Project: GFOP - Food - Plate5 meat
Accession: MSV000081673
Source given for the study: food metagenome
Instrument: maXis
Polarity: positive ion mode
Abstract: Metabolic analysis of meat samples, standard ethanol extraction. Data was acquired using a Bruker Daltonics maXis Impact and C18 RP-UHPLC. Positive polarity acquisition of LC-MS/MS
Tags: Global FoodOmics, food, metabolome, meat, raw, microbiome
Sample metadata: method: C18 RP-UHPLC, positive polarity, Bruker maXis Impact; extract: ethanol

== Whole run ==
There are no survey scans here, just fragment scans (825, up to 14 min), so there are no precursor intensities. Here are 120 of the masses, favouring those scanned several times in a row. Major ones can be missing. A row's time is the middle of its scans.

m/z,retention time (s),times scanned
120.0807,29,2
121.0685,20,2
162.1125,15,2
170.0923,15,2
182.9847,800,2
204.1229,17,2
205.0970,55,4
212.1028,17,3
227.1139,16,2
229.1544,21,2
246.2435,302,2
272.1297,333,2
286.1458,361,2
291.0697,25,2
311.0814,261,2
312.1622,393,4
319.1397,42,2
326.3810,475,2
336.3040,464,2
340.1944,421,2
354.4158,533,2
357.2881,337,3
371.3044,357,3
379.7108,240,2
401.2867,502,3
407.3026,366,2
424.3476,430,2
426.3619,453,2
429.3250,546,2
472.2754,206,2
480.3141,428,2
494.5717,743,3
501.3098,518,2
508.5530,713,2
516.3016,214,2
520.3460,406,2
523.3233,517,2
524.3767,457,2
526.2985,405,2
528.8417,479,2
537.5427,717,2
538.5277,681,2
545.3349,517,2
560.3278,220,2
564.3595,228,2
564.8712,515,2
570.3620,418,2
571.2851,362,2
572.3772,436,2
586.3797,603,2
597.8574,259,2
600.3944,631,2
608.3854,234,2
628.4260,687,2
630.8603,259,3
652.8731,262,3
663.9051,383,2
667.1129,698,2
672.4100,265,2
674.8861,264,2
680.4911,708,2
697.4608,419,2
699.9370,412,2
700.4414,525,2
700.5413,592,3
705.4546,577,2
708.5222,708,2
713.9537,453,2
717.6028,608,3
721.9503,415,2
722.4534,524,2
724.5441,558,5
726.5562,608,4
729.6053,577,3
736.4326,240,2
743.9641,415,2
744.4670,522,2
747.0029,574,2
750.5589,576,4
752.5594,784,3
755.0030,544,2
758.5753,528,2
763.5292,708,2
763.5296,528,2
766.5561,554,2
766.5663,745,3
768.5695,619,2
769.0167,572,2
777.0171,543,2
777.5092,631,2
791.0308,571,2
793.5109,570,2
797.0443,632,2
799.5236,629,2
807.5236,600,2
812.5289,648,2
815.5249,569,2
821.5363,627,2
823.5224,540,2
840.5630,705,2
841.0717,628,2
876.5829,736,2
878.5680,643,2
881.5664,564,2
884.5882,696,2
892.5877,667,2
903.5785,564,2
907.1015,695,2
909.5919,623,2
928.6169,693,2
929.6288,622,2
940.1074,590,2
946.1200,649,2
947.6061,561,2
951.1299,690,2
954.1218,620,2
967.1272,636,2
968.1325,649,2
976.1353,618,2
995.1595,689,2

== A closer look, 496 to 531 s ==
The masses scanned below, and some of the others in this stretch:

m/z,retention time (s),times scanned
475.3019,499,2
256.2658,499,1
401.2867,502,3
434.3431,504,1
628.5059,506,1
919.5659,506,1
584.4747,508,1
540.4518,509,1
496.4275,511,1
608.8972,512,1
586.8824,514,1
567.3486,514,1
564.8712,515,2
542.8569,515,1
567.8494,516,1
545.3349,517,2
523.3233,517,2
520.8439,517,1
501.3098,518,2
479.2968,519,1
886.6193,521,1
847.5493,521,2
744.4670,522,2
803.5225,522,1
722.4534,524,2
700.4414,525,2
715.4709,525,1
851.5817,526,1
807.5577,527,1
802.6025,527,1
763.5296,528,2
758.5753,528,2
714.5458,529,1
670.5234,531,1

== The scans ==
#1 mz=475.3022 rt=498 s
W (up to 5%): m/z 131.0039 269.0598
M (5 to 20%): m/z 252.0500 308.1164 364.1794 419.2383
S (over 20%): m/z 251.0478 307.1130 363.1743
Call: C28H44O4P+; most likely C28H43O4P as [M+H]+. No structure assigned. Confidence 0.90.
Peak assignments:
  363.1743: C20H28O4P+
  419.2383: C24H36O4P+ loss of C4H8

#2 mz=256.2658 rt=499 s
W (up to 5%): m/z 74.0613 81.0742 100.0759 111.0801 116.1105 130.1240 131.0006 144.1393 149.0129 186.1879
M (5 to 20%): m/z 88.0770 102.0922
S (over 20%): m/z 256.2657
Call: By mass alone: 130.1240 C7H16NO+, 88.0770 C4H10NO+, 74.0613 C3H8NO+.

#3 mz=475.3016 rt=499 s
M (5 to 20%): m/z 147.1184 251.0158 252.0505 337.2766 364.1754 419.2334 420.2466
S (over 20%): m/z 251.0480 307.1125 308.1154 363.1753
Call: C28H44O4P+; most likely C28H43O4P as [M+H]+. No structure assigned. Confidence 0.90. Class: Organic phosphoric acids and derivatives.
Peak assignments:
  147.1184: C11H15+
  307.1125: C16H20O4P+
  363.1753: C20H28O4P+
  419.2334: C24H36O4P+ loss of C4H8

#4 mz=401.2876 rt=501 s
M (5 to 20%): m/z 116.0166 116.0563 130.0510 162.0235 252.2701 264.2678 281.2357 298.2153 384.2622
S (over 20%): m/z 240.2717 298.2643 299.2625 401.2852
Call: C21H41N2O3S+; most likely C21H40N2O3S as [M+H]+. No structure assigned. Confidence 0.82.
Peak assignments:
  116.0166: C4H6NOS+
  130.0510: C5H8NO3+
  162.0235: C5H8NO3S+
  252.2701: C17H34N+
  264.2678: C18H34N+
  401.2852: precursor
Ranked candidates for C21H40N2O3S [M+H]+:
  CCCCCCCCCCCCCCCC1NC(C(=O)NCC(=O)O)CS1 (in silico) 0.18
  something else 0.82

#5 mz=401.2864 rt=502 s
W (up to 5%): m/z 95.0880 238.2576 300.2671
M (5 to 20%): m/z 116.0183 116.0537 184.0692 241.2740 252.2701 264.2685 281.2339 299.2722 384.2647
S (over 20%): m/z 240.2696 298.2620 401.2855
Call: C21H41N2O3S+; most likely C21H40N2O3S as [M+H]+. No structure assigned. Confidence 0.80.
Peak assignments:
  116.0537: C5H10NS+
  240.2696: C16H34N+
  252.2701: C17H34N+
  264.2685: C18H34N+
  299.2722: C17H35N2O2+
  401.2855: precursor
Ranked candidates for C21H40N2O3S [M+H]+:
  CCCCCCCCCCCCCCCC1NC(C(=O)NCC(=O)O)CS1 (in silico) 0.18
  something else 0.82

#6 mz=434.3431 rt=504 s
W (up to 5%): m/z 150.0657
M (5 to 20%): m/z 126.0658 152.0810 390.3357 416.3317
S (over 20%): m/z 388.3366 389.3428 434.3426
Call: C25H44N3O3+; most likely C25H43N3O3 as [M+H]+. No structure assigned.

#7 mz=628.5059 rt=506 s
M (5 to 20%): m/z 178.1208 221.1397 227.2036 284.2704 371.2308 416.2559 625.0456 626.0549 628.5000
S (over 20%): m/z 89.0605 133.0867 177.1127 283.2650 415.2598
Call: C32H70NO10+; most likely C32H66O10 as [M+NH4]+. No structure assigned. Confidence 0.74.
Peak assignments:
  89.0605: C4H9O2+
  177.1127: C8H17O4+
  221.1397: C10H21O5+
  283.2650: C18H35O2+
  371.2308: C16H35O9+
  628.5000: precursor
Ranked candidates for C32H66O10 [M+NH4]+:
  CCCCCCCCCCCCCCOCCOCCOCCOCCOCCOCCOCCOCCOCCO 0.28
  CCCCCCCCCCCCC(C)OCCOCCOCCOCCOCCOCCOCCOCCOCCO (in silico) 0.07
  something else 0.65

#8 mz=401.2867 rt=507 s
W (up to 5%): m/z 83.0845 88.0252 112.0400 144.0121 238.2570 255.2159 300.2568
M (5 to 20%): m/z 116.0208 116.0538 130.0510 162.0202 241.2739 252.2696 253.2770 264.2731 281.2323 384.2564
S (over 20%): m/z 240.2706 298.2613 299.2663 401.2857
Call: C21H41N2O3S+; most likely C21H40N2O3S as [M+H]+. No structure assigned. Confidence 0.82.
Peak assignments:
  116.0538: C5H10NS+
  130.0510: C5H8NO3+
  144.0121: C5H6NO2S+
  240.2706: C16H34N+
  252.2696: C17H34N+
  281.2323: C18H33S+
  384.2564: C21H38NO3S+ loss of NH3
  401.2857: precursor
Ranked candidates for C21H40N2O3S [M+H]+:
  CCCCCCCCCCCCCCCC1NC(C(=O)NCC(=O)O)CS1 (in silico) 0.18
  something else 0.82

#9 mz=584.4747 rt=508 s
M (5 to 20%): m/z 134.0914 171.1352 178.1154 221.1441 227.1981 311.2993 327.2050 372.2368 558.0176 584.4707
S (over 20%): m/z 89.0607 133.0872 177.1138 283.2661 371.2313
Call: [M+NH4]+ of C30H62O9; a weak lead is CCCCCCCCCCCCCCOCCOCCOCCOCCOCCOCCOCCOCCO or something close to it. This scan alone may not settle the call. Confidence 0.54.
Peak assignments:
  89.0607: C4H9O2+
  177.1138: C8H17O4+
  283.2661: C18H35O2+
  371.2313: C16H35O9+
  584.4707: precursor

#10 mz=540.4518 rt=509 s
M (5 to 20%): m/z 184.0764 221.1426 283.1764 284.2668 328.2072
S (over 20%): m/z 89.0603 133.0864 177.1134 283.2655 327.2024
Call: C28H62NO8+; most likely C28H58O8 as [M+NH4]+. No structure assigned. This scan alone may not settle the call. Confidence 0.80.
Peak assignments:
  283.1764: C12H27O7+
  283.2655: C18H35O2+
  327.2024: C14H31O8+
Ranked candidates for C28H58O8 [M+NH4]+:
  CCCCCCCCCCCCCCOCCOCCOCCOCCOCCOCCOCCO 0.48
  something else 0.52

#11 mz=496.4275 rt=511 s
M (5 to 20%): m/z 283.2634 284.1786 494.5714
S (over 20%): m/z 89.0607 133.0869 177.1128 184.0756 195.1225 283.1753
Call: C26H58NO7+; most likely C26H54O7 as [M+NH4]+. No structure assigned. Confidence 0.91.
Peak assignments:
  195.1225: C8H19O5+
  283.1753: C12H27O7+
Ranked candidates for C26H54O7 [M+NH4]+:
  3,6,9,12,15,18-Hexaoxadotriacontan-1-ol, CCCCCCCCCCCCCCOCCOCCOCCOCCOCCOCCO 0.43
  CCCCCCCCCCCCC(C)OCCOCCOCCOCCOCCOCCO (in silico) 0.07
  something else 0.50

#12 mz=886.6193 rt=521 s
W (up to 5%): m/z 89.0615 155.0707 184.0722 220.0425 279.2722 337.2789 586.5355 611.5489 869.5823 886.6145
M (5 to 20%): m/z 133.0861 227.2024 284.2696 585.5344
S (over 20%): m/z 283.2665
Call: Best ion formula, uncertain: C48H89NO11P+. Some main peaks are unassigned, so the spectrum may be mixed.

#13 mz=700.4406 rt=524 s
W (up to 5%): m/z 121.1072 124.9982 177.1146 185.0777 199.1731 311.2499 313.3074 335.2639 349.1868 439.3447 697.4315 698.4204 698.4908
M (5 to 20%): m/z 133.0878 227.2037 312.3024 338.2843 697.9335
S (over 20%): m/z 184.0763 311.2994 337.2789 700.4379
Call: Not annotated.

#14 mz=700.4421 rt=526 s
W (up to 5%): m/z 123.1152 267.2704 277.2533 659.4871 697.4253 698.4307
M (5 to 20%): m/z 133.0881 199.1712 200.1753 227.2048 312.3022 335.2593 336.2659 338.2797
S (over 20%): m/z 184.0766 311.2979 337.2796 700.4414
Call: Formula candidates: C40H62NO9+ 0.11.

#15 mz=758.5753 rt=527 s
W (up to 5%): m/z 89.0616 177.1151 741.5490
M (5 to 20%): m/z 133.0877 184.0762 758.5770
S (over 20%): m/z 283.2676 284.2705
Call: Best ion formula, uncertain: C42H81NO8P+. This scan alone may not settle the call. Some main peaks are unassigned, so the spectrum may be mixed.

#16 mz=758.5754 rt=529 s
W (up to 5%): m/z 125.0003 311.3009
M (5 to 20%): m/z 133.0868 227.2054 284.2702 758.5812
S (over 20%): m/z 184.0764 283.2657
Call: Best ion formula, uncertain: C42H81NO8P+. Confidence 0.66.
Peak assignments:
  125.0003: C2H6O4P+
  184.0764: C12H10NO+
  283.2657: C18H35O2+

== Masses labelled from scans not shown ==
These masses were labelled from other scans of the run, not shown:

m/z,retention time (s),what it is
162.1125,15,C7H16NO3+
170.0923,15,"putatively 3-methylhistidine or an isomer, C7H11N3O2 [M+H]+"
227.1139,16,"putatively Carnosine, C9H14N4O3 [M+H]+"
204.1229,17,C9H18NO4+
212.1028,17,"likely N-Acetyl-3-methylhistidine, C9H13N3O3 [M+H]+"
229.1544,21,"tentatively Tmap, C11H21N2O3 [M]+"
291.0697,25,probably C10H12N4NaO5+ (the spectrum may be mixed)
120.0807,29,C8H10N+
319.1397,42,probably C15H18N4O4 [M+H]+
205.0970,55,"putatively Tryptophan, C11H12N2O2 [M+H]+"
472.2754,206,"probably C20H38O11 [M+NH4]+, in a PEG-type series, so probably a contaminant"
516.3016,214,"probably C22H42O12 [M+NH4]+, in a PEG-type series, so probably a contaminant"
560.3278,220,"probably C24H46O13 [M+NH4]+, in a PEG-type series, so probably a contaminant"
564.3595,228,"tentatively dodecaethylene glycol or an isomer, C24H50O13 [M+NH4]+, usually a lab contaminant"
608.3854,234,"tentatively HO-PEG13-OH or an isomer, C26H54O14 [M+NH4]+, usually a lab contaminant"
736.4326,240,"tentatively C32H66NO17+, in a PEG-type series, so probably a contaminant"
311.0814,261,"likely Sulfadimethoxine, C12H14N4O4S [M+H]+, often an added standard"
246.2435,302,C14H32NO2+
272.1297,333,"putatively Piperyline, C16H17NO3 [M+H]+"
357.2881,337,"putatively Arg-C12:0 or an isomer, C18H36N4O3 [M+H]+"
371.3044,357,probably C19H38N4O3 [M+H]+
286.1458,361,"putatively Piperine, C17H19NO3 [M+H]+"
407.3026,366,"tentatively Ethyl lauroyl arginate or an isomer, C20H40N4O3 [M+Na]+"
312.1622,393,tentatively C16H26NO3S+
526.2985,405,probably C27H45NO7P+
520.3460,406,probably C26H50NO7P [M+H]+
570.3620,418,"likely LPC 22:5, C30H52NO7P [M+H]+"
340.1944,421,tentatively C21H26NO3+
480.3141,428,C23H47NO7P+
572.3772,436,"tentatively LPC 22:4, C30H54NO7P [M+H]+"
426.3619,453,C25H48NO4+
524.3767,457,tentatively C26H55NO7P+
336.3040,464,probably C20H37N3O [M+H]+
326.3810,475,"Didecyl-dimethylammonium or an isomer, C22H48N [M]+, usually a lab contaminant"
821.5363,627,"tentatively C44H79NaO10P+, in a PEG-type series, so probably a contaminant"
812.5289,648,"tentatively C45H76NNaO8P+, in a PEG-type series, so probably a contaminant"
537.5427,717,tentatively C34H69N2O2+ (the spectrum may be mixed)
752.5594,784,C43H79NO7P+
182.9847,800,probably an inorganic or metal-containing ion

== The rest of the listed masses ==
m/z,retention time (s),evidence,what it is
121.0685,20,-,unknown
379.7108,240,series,"likely an ethoxylated polymer, in a series with steps of C2H4O"
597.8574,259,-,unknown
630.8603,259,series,"likely an ethoxylated polymer, in a series with steps of C2H4O"
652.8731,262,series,"likely an ethoxylated polymer, in a series with steps of C2H4O"
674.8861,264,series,"likely an ethoxylated polymer, in a series with steps of C2H4O"
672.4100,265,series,"likely an ethoxylated polymer, in a series with steps of C2H4O"
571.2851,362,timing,probably [2M+H]+ of the molecule that gives 286.1458 (putatively Piperine)
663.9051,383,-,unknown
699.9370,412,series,"likely an ethoxylated polymer, in a series with steps of C2H4O"
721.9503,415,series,"likely an ethoxylated polymer, in a series with steps of C2H4O"
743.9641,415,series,"likely an ethoxylated polymer, in a series with steps of C2H4O"
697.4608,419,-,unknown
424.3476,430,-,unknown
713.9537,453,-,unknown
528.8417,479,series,"likely an ethoxylated polymer, in a series with steps of C2H4O"
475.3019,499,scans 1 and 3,probably C28H43O4P [M+H]+
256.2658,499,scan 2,unknown
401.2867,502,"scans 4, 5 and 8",probably C21H40N2O3S [M+H]+
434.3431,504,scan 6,probably C25H43N3O3 [M+H]+
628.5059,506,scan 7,probably C32H66O10 [M+NH4]+
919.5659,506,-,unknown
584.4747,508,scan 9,"tentatively CCCCCCCCCCCCCCOCCOCCOCCOCCOCCOCCOCCOCCO or an isomer, C30H62O9 [M+NH4]+, usually a lab contaminant"
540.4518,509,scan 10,probably C28H58O8 [M+NH4]+
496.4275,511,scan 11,probably C26H54O7 [M+NH4]+
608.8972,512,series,"likely an ethoxylated polymer, in a series with steps of C2H4O"
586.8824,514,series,"likely an ethoxylated polymer, in a series with steps of C2H4O"
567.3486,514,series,"likely an ethoxylated polymer, in a series with steps of C2H4O"
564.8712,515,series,"likely an ethoxylated polymer, in a series with steps of C2H4O"
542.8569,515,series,"likely an ethoxylated polymer, in a series with steps of C2H4O"
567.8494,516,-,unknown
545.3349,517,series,"likely an ethoxylated polymer, in a series with steps of C2H4O"
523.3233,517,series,"likely an ethoxylated polymer, in a series with steps of C2H4O"
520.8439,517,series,"likely an ethoxylated polymer, in a series with steps of C2H4O"
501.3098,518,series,"likely an ethoxylated polymer, in a series with steps of C2H4O"
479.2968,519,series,"likely an ethoxylated polymer, in a series with steps of C2H4O"
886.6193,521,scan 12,tentatively C48H89NO11P+ (the spectrum may be mixed)
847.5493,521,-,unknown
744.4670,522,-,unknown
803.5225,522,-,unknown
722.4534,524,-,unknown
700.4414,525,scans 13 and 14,unknown
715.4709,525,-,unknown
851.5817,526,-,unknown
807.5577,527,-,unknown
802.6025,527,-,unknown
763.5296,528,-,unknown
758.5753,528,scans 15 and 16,tentatively C42H81NO8P+ (the spectrum may be mixed)
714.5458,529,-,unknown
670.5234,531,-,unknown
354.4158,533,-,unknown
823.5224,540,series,"likely an ethoxylated polymer, in a series with steps of C2H4O"
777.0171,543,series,"likely an ethoxylated polymer, in a series with steps of C2H4O"
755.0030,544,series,"likely an ethoxylated polymer, in a series with steps of C2H4O"
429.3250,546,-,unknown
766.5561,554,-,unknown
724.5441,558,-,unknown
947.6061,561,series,"likely an ethoxylated polymer, in a series with steps of C2H4O"
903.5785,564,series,"likely an ethoxylated polymer, in a series with steps of C2H4O"
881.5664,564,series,"likely an ethoxylated polymer, in a series with steps of C2H4O"
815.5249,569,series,"likely an ethoxylated polymer, in a series with steps of C2H4O"
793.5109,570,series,"likely an ethoxylated polymer, in a series with steps of C2H4O"
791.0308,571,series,"likely an ethoxylated polymer, in a series with steps of C2H4O"
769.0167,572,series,"likely an ethoxylated polymer, in a series with steps of C2H4O"
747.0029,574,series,"likely an ethoxylated polymer, in a series with steps of C2H4O"
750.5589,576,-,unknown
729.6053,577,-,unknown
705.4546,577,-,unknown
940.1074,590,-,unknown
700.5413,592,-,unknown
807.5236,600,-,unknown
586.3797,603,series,"likely an ethoxylated polymer, in a series with steps of C2H4O"
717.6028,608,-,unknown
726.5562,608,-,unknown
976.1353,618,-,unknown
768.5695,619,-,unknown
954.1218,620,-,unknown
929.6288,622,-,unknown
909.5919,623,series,"likely an ethoxylated polymer, in a series with steps of C2H4O"
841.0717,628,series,"likely an ethoxylated polymer, in a series with steps of C2H4O"
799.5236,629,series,"likely an ethoxylated polymer, in a series with steps of C2H4O"
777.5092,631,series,"likely an ethoxylated polymer, in a series with steps of C2H4O"
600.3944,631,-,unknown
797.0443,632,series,"likely an ethoxylated polymer, in a series with steps of C2H4O"
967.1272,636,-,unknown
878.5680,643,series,"likely an ethoxylated polymer, in a series with steps of C2H4O"
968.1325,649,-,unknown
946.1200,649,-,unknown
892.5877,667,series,"likely an ethoxylated polymer, in a series with steps of C2H4O"
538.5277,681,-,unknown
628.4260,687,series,"likely an ethoxylated polymer, in a series with steps of C2H4O"
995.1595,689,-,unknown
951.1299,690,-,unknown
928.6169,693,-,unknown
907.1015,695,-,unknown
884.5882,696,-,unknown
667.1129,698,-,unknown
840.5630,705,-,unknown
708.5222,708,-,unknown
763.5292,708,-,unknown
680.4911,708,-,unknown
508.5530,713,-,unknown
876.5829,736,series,"likely an ethoxylated polymer, in a series with steps of C2H4O"
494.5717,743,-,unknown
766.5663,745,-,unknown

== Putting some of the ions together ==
- At 361 s, 2 masses probably come from one molecule, putatively Piperine (C17H19NO3): 286.1458 [M+H]+ and 571.2851 [2M+H]+.